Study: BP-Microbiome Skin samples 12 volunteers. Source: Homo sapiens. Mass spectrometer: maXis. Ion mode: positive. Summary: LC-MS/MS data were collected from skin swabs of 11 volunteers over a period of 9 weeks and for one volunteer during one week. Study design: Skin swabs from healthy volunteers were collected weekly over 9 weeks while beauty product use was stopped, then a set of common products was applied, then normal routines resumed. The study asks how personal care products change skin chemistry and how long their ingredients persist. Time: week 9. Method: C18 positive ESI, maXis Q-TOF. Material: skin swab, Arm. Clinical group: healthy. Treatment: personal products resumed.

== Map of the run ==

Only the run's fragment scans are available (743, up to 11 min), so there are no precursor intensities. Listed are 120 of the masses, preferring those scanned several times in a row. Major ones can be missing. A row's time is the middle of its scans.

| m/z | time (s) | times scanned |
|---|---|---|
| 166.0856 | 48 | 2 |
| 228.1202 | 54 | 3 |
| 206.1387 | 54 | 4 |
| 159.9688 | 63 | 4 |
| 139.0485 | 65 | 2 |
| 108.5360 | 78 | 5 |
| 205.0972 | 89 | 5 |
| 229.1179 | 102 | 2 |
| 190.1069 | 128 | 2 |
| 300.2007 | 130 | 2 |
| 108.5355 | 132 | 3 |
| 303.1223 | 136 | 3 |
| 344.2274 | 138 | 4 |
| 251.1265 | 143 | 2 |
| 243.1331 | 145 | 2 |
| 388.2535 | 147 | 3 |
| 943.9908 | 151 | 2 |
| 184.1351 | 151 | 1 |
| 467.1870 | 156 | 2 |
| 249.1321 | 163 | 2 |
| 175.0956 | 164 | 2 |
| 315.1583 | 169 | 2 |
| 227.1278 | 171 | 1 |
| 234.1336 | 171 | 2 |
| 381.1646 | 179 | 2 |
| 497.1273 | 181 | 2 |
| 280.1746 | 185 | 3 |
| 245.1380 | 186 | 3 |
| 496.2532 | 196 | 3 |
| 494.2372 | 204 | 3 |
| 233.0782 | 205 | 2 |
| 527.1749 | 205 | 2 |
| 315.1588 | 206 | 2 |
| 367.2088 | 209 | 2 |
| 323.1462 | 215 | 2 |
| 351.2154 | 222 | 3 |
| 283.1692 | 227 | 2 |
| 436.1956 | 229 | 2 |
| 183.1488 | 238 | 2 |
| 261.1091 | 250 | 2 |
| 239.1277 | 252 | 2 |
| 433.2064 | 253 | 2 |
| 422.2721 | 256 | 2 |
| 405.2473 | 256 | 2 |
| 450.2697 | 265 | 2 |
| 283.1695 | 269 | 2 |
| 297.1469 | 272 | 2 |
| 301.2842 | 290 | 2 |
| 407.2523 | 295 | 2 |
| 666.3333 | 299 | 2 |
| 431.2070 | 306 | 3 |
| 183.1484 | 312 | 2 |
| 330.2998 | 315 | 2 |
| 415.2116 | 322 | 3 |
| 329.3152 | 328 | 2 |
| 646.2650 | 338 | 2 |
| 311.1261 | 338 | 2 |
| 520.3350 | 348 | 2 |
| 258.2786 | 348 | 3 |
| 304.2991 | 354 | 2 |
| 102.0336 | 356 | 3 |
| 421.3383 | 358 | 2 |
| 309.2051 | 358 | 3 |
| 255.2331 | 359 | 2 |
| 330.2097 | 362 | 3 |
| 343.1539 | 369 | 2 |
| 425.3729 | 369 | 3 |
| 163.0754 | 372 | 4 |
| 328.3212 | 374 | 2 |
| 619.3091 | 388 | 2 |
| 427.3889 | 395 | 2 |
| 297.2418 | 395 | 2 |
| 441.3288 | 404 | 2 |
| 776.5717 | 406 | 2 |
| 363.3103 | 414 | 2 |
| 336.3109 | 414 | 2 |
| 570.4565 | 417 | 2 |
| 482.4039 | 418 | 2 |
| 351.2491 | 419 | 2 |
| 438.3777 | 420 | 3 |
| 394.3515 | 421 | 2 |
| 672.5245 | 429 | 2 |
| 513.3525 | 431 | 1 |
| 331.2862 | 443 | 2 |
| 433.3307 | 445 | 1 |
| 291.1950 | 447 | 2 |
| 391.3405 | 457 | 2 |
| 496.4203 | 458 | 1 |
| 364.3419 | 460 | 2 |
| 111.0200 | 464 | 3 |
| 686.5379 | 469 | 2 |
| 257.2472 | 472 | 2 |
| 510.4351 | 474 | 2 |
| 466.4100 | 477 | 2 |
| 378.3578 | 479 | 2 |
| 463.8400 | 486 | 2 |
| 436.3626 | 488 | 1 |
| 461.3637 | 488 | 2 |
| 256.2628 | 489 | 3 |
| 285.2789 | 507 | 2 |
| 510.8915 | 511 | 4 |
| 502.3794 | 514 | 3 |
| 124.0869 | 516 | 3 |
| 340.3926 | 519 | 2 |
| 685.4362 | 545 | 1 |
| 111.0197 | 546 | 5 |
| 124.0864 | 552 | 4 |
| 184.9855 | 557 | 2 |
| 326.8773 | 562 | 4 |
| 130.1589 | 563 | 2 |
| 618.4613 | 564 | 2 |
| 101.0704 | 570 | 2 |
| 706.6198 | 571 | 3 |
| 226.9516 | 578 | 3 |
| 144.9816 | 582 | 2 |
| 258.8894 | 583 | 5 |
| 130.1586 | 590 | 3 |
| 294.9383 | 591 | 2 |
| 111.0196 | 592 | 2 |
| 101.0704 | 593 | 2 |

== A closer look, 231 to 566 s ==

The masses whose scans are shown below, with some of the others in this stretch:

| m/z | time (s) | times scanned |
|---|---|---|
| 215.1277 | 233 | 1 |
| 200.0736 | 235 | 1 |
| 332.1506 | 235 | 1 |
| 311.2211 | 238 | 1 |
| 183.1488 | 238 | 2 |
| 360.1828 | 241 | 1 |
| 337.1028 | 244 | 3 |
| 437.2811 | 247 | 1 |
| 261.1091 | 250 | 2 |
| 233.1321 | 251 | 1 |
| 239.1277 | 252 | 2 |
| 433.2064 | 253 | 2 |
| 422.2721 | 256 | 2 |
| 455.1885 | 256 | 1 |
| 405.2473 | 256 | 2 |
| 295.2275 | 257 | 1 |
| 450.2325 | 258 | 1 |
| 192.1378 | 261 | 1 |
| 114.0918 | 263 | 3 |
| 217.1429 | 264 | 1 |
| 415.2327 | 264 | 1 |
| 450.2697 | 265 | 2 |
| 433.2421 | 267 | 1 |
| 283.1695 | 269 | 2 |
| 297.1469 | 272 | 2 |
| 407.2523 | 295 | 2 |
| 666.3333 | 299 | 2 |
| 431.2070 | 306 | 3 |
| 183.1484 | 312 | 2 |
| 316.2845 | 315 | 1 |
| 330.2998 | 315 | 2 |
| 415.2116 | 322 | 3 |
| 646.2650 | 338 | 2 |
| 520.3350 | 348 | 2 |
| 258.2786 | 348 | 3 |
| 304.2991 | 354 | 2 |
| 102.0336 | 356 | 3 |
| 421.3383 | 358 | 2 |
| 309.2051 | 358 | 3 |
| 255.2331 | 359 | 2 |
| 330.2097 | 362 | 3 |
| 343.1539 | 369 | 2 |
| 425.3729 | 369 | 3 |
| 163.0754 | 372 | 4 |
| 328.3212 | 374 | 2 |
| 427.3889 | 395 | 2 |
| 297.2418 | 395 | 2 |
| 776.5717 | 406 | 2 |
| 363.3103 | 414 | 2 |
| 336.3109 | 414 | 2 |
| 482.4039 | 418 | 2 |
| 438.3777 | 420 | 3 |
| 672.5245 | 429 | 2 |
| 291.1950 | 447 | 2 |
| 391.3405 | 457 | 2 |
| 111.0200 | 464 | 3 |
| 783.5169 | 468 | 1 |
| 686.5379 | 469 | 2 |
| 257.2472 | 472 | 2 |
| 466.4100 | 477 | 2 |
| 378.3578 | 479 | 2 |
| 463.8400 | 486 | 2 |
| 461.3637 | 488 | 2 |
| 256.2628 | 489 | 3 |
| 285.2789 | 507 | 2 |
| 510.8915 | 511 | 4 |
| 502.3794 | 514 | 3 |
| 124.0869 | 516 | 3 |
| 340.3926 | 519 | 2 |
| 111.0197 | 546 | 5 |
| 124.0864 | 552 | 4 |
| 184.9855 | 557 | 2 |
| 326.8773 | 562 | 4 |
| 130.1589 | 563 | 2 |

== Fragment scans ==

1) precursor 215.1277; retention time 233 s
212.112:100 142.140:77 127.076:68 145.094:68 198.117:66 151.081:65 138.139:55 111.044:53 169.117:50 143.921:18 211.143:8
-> The ion is C11H19O4+. A better scan would help confirm this. Some main peaks are unassigned, so the spectrum may be mixed.

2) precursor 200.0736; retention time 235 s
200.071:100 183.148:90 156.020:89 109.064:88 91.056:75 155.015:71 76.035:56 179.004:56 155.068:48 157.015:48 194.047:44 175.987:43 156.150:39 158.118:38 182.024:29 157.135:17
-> Mass differences fit C2H7N to 155.015.

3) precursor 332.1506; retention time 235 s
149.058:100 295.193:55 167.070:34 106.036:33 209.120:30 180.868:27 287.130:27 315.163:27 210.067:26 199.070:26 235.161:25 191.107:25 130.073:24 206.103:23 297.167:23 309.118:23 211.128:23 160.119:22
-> Ion formula probably C18H22NO5+. Some main peaks are unassigned, so the spectrum may be mixed.

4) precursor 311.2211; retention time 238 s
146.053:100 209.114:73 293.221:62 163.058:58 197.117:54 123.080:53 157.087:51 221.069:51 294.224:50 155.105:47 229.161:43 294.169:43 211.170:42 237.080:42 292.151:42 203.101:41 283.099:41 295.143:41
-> Ion formula probably C18H31O4+. A better scan would help confirm this. Some main peaks are unassigned, so the spectrum may be mixed.

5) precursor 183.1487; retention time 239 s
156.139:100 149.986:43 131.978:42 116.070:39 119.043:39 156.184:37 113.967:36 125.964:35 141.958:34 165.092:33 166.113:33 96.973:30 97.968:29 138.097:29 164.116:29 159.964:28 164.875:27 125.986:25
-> Fragments with one fitting formula: 156.139 C9H18NO+.

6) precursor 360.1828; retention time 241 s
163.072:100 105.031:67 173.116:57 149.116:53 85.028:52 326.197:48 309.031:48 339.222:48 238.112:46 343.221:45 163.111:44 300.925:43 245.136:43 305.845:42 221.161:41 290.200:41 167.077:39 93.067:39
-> Fragments with one fitting formula: 149.116 C7H17O3+, 85.028 C4H5O2+.

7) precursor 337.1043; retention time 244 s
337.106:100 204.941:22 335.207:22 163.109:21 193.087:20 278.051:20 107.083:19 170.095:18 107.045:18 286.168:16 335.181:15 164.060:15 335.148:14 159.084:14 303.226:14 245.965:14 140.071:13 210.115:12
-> Ion formula probably C18H18NaO5+. This ion alone may not settle the call.

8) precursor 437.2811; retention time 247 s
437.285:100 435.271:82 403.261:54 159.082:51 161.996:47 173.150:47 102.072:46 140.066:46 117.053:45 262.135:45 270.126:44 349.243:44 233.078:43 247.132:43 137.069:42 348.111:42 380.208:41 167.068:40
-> Fragments with one fitting formula: 117.053 C5H9O3+.

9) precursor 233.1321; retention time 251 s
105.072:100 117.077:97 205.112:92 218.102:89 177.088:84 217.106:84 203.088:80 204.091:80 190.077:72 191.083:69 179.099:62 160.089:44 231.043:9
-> Ranked ion formulas (unconfirmed): C10H21N2O2S+, score 0.15. Mass differences fit C3H6 to 191.083, 3 H2O to 179.099.

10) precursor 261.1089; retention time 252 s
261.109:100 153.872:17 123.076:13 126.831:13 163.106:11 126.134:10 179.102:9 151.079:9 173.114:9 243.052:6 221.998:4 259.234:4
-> Ion formula probably C13H18NaO4+. A better scan would help confirm this.

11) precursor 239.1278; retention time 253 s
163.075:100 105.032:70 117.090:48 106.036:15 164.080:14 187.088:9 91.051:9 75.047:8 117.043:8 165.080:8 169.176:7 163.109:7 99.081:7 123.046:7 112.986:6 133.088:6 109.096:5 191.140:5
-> Likely formula C13H18O4 ([M+H]+, ion C13H19O4+). A better scan would help confirm this. Confidence 0.87.
Chance of each structure for C13H18O4 [M+H]+:
  1-(2-hydroxypropoxy)propan-2-yl benzoate, CC(O)COCC(C)OC(=O)c1ccccc1 (37%)
  1-(1-hydroxypropan-2-yloxy)propan-2-yl benzoate, CC(CO)OCC(C)OC(=O)c1ccccc1 (8%)
  not listed (55%)
Peak formulas, by exact mass:
  99.081: C6H11O+
  105.032: C7H5O+
  112.986: C4HO4+
  117.090: C6H13O2+
  163.075: C10H11O2+ (loss of C3H8O2)

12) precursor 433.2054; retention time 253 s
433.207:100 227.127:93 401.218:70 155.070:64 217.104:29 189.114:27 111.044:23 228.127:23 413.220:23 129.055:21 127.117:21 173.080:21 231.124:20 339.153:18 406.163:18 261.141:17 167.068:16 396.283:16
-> The ion is C20H33O10+. A better scan would help confirm this.

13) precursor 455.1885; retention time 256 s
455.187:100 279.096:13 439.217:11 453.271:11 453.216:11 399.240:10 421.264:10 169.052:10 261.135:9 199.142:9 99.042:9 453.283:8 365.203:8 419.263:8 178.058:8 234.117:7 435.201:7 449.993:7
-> The ion is C20H32NaO10+. This ion alone may not settle the call.

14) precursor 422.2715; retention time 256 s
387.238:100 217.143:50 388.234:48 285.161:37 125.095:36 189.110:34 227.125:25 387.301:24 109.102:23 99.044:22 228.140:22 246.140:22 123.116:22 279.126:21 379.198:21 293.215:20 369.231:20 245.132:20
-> Ion formula probably C21H38F2NO5+. A better scan would help confirm this. Confidence 0.72.
Peak formulas, by exact mass:
  99.044: C5H7O2+
  109.102: C8H13+
  123.116: C9H15+
  125.095: C8H13O+
  189.110: C10H15F2O+
  217.143: C11H21O4+
  227.125: C13H17F2O+

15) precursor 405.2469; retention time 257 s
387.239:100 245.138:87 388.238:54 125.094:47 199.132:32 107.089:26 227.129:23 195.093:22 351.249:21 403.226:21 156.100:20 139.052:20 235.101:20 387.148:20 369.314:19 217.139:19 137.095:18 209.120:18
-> Ion formula probably C21H35F2O5+. A better scan would help confirm this.

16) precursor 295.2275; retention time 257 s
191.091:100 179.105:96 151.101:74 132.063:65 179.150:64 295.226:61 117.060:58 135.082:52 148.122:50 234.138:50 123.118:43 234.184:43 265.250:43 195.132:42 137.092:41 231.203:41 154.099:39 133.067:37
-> Ion formula probably C18H31O3+. Some main peaks are unassigned, so the spectrum may be mixed.

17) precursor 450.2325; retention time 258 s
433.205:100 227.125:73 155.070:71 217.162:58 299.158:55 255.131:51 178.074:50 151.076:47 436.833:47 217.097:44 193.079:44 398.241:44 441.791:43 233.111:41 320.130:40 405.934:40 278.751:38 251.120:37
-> The ion is C20H36NO10+. A better scan would help confirm this. Some main peaks are unassigned, so the spectrum may be mixed.

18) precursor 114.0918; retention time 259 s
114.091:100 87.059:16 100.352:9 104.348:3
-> Ion formula probably C6H12NO+. A better scan would help confirm this.

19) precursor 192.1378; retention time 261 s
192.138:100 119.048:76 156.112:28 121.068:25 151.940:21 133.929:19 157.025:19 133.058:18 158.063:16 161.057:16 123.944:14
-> Ion formula probably C12H18NO+.

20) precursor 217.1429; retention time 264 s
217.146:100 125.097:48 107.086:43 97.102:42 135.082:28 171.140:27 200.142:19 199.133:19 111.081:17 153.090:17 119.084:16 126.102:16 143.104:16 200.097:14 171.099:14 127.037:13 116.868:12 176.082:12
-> Ranked ion formulas (unconfirmed): C11H21O4+, score 0.88. The first would be C11H20O4 as [M+H]+. Under C11H21O4+: fragments: 199.133 C11H19O3+, 153.090 C9H13O2+, 125.097 C8H13O+, 111.081 C7H11O+, 107.086 C8H11+, 97.102 C7H13+. Mass differences fit H2O to 199.133.

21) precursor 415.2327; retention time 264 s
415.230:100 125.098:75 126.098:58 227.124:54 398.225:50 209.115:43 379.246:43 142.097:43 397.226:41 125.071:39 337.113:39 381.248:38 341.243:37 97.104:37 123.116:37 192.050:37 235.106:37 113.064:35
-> The ion is C21H35O8+. May be an in-source fragment. Some main peaks are unassigned, so the spectrum may be mixed.

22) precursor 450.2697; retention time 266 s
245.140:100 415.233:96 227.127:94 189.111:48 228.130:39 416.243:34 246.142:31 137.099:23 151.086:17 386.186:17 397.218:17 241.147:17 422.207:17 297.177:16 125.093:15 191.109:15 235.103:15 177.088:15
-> Ion formula probably C21H40NO9+.
Peak formulas, by exact mass:
  189.111: C9H17O4+
  227.127: C12H19O4+
  245.140: C12H21O5+
  397.218: C21H33O7+ (loss of 2 H2O + NH3)
  415.233: C21H35O8+ (loss of H2O + NH3)

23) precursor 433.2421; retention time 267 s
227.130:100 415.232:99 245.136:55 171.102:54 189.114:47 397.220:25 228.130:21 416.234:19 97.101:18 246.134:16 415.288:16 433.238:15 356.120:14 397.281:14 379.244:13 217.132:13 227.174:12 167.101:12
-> The ion is C21H37O9+. A better scan would help confirm this.

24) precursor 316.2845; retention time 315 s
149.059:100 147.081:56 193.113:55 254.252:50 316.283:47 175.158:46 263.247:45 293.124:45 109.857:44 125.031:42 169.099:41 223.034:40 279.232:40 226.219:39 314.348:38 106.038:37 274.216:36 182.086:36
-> Ion formula probably C18H38NO3+. Some main peaks are unassigned, so the spectrum may be mixed.

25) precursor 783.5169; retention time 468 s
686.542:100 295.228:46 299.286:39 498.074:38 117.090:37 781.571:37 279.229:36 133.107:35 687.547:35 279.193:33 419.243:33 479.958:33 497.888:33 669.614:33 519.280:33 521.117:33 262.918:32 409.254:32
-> Unassigned.

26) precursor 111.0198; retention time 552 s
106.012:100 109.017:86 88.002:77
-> Ion formula probably C2H8O3P+. A better scan would help confirm this. Some main peaks are unassigned, so the spectrum may be mixed.

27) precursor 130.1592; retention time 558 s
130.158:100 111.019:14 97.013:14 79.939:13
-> Ion formula probably C8H20N+.

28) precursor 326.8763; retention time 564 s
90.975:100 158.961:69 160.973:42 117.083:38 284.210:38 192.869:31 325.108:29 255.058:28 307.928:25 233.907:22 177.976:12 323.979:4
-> Reads as salt cluster ion (C2H4O4Cl2F3Na3K+). A better scan would help confirm this. Confidence 0.94.

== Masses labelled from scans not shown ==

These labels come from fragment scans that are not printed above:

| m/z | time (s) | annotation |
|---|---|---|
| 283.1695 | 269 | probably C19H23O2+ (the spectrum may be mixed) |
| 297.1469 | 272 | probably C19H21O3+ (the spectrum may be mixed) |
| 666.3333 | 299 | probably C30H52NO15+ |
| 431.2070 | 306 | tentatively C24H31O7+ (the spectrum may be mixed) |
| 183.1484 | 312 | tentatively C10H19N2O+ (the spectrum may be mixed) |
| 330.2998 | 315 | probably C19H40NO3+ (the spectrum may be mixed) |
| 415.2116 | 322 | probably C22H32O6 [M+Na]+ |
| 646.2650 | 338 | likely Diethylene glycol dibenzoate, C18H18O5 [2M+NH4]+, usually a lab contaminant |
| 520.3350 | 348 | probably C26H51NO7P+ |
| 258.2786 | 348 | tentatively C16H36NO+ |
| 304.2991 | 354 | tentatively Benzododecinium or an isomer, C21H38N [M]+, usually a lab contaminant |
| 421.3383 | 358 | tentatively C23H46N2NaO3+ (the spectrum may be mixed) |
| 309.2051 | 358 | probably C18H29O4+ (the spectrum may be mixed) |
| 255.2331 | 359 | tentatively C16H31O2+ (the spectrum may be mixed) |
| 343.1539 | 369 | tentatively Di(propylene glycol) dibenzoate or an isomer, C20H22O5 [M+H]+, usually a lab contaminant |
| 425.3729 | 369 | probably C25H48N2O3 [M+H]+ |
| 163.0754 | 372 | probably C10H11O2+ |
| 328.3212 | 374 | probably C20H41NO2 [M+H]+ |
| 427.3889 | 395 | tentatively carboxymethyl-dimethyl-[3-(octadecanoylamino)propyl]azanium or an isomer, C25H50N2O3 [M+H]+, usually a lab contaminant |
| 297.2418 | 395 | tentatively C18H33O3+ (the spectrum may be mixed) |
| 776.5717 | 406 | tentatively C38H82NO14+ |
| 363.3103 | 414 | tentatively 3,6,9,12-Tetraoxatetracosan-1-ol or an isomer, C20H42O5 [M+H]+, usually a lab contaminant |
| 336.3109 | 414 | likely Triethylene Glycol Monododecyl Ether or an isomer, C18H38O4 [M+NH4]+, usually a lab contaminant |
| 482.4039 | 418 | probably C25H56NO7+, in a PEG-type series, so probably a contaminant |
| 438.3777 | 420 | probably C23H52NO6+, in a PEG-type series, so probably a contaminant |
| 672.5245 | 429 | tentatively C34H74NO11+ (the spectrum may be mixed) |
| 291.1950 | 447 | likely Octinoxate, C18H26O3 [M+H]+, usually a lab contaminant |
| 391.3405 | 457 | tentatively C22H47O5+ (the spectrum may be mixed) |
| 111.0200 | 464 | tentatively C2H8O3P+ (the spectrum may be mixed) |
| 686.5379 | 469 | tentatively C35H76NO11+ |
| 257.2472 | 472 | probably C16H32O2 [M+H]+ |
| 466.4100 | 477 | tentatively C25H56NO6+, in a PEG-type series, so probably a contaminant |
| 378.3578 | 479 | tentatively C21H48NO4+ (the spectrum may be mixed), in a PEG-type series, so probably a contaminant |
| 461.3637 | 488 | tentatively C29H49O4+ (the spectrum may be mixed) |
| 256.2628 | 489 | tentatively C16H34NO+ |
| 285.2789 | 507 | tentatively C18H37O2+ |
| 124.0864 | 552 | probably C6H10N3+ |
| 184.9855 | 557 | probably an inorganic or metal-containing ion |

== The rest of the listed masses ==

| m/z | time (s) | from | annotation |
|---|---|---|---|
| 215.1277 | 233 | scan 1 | probably C11H19O4+ (the spectrum may be mixed) |
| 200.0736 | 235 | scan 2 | unknown |
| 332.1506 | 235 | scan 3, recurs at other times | tentatively C18H22NO5+ (the spectrum may be mixed) (perhaps background, or a peak's tail) |
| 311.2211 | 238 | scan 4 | tentatively C18H31O4+ (the spectrum may be mixed) |
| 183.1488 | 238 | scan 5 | unknown |
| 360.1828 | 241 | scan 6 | unknown |
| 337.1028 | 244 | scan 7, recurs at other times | tentatively C18H18NaO5+ (perhaps background, or a peak's tail) |
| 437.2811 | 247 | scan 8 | unknown |
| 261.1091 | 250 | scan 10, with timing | probably [M+Na]+ of the molecule that gives 239.1277 (C13H18O4) |
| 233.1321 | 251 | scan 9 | unknown |
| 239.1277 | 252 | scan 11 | probably C13H18O4 [M+H]+ |
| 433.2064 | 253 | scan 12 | probably C20H33O10+ |
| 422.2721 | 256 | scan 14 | tentatively C21H38F2NO5+ |
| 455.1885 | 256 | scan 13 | probably C20H32NaO10+ |
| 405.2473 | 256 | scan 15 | tentatively C21H35F2O5+ |
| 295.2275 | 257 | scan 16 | tentatively C18H31O3+ (the spectrum may be mixed) |
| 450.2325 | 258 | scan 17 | probably C20H36NO10+ (the spectrum may be mixed) |
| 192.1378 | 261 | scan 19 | tentatively C12H18NO+ |
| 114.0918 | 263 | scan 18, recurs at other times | tentatively C6H12NO+ (perhaps background, or a peak's tail) |
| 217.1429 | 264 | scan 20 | unknown |
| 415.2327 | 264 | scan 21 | probably C21H35O8+ (the spectrum may be mixed) |
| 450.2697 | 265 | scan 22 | tentatively C21H40NO9+ |
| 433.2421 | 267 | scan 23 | probably C21H37O9+ |
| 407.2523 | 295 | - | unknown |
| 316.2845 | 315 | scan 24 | tentatively C18H38NO3+ (the spectrum may be mixed) |
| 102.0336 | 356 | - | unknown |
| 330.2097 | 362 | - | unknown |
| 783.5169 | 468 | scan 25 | unknown |
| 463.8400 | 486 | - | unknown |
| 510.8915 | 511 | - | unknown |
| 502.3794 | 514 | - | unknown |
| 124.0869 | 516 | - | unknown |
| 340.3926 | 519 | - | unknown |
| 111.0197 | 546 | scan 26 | tentatively C2H8O3P+ (the spectrum may be mixed) |
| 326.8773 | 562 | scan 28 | probably a salt cluster ion |
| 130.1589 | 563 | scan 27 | tentatively C8H20N+ |

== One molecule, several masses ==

- At 252 s, 2 masses probably come from one molecule, C13H18O4: 239.1277 [M+H]+ and 261.1091 [M+Na]+.